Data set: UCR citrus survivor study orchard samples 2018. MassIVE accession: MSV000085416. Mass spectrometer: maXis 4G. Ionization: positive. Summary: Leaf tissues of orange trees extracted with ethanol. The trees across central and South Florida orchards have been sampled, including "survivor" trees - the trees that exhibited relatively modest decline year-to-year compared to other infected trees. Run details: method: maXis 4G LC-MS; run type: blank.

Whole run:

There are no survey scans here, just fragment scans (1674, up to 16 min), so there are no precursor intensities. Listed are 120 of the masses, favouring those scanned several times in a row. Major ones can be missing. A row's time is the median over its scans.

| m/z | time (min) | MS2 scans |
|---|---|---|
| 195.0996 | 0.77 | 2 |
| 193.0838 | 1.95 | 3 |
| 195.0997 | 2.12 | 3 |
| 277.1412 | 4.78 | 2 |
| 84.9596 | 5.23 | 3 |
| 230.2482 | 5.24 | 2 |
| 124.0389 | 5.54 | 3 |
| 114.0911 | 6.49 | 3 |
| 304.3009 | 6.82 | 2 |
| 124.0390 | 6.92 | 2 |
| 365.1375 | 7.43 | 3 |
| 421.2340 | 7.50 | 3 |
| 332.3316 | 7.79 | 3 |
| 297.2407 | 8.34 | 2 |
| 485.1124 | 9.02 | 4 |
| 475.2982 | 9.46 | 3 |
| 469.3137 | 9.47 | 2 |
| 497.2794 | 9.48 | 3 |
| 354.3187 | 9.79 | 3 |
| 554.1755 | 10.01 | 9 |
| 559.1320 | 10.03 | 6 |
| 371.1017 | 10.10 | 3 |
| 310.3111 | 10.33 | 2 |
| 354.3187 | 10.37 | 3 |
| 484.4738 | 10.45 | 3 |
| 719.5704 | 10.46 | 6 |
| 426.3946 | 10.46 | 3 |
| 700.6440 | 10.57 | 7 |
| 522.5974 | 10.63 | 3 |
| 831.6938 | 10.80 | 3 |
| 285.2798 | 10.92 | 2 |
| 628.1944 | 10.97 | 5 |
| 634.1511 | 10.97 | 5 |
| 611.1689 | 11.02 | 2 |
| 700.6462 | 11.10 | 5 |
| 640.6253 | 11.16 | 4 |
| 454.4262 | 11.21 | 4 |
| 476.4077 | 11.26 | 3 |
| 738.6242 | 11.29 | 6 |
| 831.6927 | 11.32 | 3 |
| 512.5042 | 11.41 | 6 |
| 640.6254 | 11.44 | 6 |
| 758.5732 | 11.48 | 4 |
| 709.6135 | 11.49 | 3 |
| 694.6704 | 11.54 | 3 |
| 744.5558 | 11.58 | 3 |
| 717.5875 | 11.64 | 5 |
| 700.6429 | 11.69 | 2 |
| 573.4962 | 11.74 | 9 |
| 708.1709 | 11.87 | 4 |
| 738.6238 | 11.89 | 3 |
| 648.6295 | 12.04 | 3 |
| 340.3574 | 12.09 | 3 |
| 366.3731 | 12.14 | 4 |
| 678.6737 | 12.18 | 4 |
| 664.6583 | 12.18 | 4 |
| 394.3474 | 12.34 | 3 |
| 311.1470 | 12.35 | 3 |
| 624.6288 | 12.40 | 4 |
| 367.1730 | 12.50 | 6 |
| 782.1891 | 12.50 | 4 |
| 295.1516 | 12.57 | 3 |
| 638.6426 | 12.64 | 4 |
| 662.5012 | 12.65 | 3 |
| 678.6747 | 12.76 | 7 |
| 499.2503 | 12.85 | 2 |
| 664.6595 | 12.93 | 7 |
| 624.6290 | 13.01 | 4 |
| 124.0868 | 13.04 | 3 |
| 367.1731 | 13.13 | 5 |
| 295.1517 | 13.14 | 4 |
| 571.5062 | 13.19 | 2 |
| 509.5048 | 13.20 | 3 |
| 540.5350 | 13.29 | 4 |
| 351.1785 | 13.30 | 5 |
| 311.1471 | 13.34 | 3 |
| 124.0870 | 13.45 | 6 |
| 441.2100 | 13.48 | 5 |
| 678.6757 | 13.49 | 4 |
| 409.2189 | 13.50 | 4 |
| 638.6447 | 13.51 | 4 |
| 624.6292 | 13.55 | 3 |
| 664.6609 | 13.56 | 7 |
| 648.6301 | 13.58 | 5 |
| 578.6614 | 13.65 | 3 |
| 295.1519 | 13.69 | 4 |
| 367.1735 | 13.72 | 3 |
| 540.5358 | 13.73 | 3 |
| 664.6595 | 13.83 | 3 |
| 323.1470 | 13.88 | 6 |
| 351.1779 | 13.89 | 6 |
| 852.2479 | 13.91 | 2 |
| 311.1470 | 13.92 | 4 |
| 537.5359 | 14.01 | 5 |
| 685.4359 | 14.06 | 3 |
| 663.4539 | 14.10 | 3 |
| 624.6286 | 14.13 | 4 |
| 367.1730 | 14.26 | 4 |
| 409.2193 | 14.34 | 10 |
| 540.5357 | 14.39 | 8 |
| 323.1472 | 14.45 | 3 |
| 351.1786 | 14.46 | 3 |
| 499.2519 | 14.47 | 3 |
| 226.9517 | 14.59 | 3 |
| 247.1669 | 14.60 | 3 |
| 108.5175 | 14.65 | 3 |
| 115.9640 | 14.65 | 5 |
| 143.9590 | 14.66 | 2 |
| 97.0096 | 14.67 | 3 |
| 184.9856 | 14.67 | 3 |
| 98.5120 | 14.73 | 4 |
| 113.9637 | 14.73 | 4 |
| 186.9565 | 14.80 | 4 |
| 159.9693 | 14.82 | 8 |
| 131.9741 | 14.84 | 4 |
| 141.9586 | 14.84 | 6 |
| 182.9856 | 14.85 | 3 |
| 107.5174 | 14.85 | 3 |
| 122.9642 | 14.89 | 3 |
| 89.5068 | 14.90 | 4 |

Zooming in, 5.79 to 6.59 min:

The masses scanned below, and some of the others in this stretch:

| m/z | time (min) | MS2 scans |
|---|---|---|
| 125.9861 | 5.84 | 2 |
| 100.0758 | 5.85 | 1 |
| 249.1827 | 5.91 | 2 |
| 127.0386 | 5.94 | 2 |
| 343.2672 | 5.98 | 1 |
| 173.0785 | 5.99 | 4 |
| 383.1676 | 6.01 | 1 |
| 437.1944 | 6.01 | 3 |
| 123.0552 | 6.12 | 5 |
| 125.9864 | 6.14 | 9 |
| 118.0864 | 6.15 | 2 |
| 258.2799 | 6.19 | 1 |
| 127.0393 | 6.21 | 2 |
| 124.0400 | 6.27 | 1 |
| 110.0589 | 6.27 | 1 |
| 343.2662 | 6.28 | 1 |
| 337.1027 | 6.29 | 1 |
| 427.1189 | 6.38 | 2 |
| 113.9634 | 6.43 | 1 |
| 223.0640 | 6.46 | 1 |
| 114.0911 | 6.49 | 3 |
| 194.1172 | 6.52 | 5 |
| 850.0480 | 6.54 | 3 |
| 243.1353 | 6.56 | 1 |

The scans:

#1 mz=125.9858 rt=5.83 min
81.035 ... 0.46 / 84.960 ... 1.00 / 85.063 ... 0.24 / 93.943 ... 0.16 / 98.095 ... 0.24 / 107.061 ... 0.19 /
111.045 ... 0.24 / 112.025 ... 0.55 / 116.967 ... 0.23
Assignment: Likely inorganic or metal-containing ion. A better scan would help confirm this.

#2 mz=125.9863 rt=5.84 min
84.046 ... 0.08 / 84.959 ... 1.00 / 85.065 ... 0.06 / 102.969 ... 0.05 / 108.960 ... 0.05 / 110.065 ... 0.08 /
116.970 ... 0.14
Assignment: Likely inorganic or metal-containing ion.

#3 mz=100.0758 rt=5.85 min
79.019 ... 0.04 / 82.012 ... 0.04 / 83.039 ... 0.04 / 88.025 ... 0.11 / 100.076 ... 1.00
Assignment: Ion formula probably C5H10NO+.

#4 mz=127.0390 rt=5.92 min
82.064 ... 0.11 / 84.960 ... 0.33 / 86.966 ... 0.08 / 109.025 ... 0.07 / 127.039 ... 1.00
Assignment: Ion formula probably C6H7O3+.

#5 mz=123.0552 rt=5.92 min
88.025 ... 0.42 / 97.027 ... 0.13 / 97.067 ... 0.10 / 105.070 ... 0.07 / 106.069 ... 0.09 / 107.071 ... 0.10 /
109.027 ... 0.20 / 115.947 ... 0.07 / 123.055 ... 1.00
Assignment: Ion formula probably C6H7N2O+.

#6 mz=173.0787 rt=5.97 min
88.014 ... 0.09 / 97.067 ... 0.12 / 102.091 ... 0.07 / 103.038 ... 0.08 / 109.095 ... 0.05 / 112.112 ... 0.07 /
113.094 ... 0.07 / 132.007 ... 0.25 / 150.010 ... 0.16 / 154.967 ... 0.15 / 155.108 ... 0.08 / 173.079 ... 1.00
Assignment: Fragments with one fitting formula: 103.038 C4H7O3+.

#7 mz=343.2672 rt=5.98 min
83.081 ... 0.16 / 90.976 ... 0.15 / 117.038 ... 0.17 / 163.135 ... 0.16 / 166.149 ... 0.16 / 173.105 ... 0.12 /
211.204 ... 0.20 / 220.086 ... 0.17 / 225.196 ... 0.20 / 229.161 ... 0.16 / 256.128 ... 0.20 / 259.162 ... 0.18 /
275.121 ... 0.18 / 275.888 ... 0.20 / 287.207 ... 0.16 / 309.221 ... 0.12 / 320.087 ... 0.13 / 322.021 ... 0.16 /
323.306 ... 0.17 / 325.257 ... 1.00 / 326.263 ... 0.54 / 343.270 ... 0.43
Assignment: Mass differences fit H2O to 325.257. Candidate ion formulas, none certain: C20H39O2S+, score 0.08.

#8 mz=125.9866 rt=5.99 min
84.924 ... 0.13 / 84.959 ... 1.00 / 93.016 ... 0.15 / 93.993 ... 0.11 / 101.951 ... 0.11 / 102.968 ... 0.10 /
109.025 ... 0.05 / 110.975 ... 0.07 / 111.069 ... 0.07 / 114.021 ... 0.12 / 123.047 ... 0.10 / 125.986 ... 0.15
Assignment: Likely inorganic or metal-containing ion. A better scan would help confirm this.

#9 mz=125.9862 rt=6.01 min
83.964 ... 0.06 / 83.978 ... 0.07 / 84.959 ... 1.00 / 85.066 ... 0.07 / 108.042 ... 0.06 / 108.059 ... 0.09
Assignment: Likely inorganic or metal-containing ion.

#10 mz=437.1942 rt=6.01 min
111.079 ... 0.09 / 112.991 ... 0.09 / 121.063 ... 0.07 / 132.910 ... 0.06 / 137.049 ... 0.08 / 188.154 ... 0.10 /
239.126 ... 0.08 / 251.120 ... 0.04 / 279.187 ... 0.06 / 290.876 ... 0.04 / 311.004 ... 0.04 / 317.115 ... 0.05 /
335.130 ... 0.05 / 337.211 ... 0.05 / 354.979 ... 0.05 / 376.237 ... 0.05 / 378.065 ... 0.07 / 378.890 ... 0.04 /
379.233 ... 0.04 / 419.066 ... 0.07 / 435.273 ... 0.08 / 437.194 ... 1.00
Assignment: Ion formula probably C24H30NaO6+.

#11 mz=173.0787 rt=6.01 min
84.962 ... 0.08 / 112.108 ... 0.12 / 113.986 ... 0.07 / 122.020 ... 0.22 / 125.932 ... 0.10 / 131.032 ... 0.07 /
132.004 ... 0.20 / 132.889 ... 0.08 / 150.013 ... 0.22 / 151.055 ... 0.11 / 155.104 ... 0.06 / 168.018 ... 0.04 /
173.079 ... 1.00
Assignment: Ion formula probably C6H14NaO4+. This spectrum alone may not be enough to confirm it.

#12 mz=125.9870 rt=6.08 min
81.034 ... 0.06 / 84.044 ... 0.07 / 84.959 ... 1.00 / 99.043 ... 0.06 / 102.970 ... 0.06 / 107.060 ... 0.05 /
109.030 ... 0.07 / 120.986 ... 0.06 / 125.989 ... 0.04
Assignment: Probably not a sample metabolite as such: calcium adduct ion, CaC3H4NO2+.

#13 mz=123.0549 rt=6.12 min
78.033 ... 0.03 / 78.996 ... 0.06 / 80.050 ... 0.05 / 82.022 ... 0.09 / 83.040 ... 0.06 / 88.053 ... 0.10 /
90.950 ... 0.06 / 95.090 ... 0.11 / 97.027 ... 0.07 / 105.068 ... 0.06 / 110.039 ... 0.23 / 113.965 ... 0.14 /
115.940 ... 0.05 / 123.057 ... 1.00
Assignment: Mass differences fit HNCO to 80.050, CH3NO to 78.033. Fragments with one fitting formula: 80.050 C5H6N+.

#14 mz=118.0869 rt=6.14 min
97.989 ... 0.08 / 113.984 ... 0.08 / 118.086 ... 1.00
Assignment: Ion formula probably C5H12NO2+. A better scan would help confirm this.

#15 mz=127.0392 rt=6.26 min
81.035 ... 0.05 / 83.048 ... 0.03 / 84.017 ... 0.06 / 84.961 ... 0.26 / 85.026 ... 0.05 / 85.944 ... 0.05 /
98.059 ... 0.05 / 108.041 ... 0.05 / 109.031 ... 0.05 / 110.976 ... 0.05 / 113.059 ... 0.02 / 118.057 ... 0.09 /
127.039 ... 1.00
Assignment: Ion formula probably C6H7O3+.

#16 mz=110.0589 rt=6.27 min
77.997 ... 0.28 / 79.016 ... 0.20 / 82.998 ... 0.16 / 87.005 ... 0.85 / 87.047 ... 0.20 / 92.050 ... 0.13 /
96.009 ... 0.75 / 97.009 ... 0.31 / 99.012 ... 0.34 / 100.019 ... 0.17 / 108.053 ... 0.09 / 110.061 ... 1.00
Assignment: Ion formula probably C6H8NO+. Some main peaks are unassigned, so the spectrum may be mixed.

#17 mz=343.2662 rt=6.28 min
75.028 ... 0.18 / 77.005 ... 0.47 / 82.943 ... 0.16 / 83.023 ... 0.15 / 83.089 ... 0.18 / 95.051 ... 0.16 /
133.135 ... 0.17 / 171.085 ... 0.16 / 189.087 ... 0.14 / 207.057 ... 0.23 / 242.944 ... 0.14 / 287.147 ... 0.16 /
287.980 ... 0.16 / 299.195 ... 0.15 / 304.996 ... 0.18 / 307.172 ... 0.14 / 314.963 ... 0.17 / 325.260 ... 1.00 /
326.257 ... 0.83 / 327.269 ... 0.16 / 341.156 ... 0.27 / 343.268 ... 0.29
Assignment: Fragments with one fitting formula: 83.023 C3H3N2O+.

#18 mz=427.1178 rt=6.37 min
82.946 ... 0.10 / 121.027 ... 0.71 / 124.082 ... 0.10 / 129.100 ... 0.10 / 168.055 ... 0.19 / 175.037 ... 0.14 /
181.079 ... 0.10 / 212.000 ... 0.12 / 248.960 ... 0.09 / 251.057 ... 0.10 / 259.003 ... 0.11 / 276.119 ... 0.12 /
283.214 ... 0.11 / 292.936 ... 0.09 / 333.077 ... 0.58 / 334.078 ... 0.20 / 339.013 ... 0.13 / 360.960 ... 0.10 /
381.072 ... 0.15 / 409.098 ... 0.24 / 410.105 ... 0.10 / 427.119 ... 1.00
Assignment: Fragments with one fitting formula: 168.055 C10H6N3+.

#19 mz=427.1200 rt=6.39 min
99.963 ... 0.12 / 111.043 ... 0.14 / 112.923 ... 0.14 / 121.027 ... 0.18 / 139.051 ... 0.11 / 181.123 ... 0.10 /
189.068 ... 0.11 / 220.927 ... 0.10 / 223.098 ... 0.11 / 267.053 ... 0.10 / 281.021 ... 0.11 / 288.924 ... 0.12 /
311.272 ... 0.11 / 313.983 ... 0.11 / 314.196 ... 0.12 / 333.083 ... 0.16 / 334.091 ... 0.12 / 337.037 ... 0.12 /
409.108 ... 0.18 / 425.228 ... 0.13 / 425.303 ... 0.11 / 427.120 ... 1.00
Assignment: Mass differences fit H2O to 409.108.

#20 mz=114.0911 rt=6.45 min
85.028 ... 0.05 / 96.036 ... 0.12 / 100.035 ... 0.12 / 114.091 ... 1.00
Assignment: Ion formula probably C6H12NO+.

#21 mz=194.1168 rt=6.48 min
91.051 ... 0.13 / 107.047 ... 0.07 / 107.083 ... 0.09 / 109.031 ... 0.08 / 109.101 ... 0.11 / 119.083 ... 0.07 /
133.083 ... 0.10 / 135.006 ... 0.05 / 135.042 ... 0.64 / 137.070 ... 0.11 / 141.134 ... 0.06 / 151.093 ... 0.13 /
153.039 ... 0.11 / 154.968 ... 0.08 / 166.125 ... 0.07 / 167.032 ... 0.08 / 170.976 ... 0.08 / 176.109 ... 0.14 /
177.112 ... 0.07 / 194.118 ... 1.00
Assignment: Ion formula probably C11H16NO2+. A better scan would help confirm this.

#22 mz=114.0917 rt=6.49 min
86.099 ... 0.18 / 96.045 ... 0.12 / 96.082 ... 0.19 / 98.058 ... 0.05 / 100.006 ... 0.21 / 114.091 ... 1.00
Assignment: Ion formula probably C6H12NO+.

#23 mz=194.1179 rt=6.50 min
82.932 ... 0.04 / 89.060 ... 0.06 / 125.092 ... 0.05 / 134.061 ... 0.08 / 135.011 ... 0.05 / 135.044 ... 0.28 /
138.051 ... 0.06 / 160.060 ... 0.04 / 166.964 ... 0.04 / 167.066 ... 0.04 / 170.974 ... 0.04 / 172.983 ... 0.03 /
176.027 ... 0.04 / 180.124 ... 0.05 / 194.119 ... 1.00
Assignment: Ion C11H16NO2+, likely [M+H]+ of C11H15NO2; structure open.

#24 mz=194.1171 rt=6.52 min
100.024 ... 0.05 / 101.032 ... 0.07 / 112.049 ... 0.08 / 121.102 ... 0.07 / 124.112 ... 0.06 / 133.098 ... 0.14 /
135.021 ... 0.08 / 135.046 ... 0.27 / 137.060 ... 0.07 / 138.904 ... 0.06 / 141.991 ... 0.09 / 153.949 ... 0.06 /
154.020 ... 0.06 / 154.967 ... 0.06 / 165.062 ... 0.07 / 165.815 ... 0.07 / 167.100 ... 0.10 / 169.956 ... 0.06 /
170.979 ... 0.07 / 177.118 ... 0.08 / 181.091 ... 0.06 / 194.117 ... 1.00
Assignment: Ion formula probably C11H16NO2+. A better scan would help confirm this.

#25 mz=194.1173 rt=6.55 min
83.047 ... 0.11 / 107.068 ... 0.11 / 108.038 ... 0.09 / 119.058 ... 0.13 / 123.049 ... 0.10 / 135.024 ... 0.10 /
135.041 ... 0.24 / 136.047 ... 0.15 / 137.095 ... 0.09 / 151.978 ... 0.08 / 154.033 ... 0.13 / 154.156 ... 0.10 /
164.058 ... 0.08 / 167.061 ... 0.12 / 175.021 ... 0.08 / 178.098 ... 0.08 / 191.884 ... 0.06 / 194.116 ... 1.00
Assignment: Ion formula probably C11H16NO2+. A better scan would help confirm this.

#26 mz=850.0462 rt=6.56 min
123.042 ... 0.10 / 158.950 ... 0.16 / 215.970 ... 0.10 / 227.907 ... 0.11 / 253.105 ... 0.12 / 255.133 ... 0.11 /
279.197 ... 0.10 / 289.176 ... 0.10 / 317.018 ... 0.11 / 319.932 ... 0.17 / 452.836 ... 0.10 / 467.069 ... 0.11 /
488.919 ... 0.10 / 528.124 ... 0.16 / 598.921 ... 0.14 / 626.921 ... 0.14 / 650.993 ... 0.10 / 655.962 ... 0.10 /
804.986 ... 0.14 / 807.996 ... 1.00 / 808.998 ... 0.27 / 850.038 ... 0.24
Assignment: Mass differences fit C3H6 to 807.996, C2H7N to 804.986.

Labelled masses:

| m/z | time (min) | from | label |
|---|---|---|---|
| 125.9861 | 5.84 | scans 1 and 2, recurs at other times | probably an inorganic or metal-containing ion (perhaps background, or a peak's tail) |
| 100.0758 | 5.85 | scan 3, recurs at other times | tentatively C5H10NO+ (perhaps background, or a peak's tail) |
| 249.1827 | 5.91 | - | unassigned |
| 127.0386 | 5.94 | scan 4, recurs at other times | tentatively C6H7O3+ (perhaps background, or a peak's tail) |
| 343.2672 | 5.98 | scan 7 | unassigned |
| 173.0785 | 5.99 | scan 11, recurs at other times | tentatively C6H14NaO4+ (perhaps background, or a peak's tail) |
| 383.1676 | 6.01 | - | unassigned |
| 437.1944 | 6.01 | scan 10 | tentatively C24H30NaO6+ |
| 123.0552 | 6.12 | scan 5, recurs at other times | tentatively C6H7N2O+ (perhaps background, or a peak's tail) |
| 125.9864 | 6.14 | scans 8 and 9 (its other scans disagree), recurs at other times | probably an inorganic or metal-containing ion (perhaps background, or a peak's tail) |
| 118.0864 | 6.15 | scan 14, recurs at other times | tentatively C5H12NO2+ (perhaps background, or a peak's tail) |
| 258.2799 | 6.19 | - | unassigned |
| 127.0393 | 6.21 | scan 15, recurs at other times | tentatively C6H7O3+ (perhaps background, or a peak's tail) |
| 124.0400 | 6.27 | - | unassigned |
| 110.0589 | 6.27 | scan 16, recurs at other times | tentatively C6H8NO+ (the spectrum may be mixed) (perhaps background, or a peak's tail) |
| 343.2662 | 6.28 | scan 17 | unassigned |
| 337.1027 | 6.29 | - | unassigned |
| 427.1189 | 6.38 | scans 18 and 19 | unassigned |
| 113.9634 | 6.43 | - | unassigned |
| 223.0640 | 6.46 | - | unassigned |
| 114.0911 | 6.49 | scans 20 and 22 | tentatively C6H12NO+ |
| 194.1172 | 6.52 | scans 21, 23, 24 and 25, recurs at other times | probably C11H15NO2 [M+H]+ (perhaps background, or a peak's tail) |
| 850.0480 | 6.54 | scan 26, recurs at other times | unassigned (perhaps background, or a peak's tail) |
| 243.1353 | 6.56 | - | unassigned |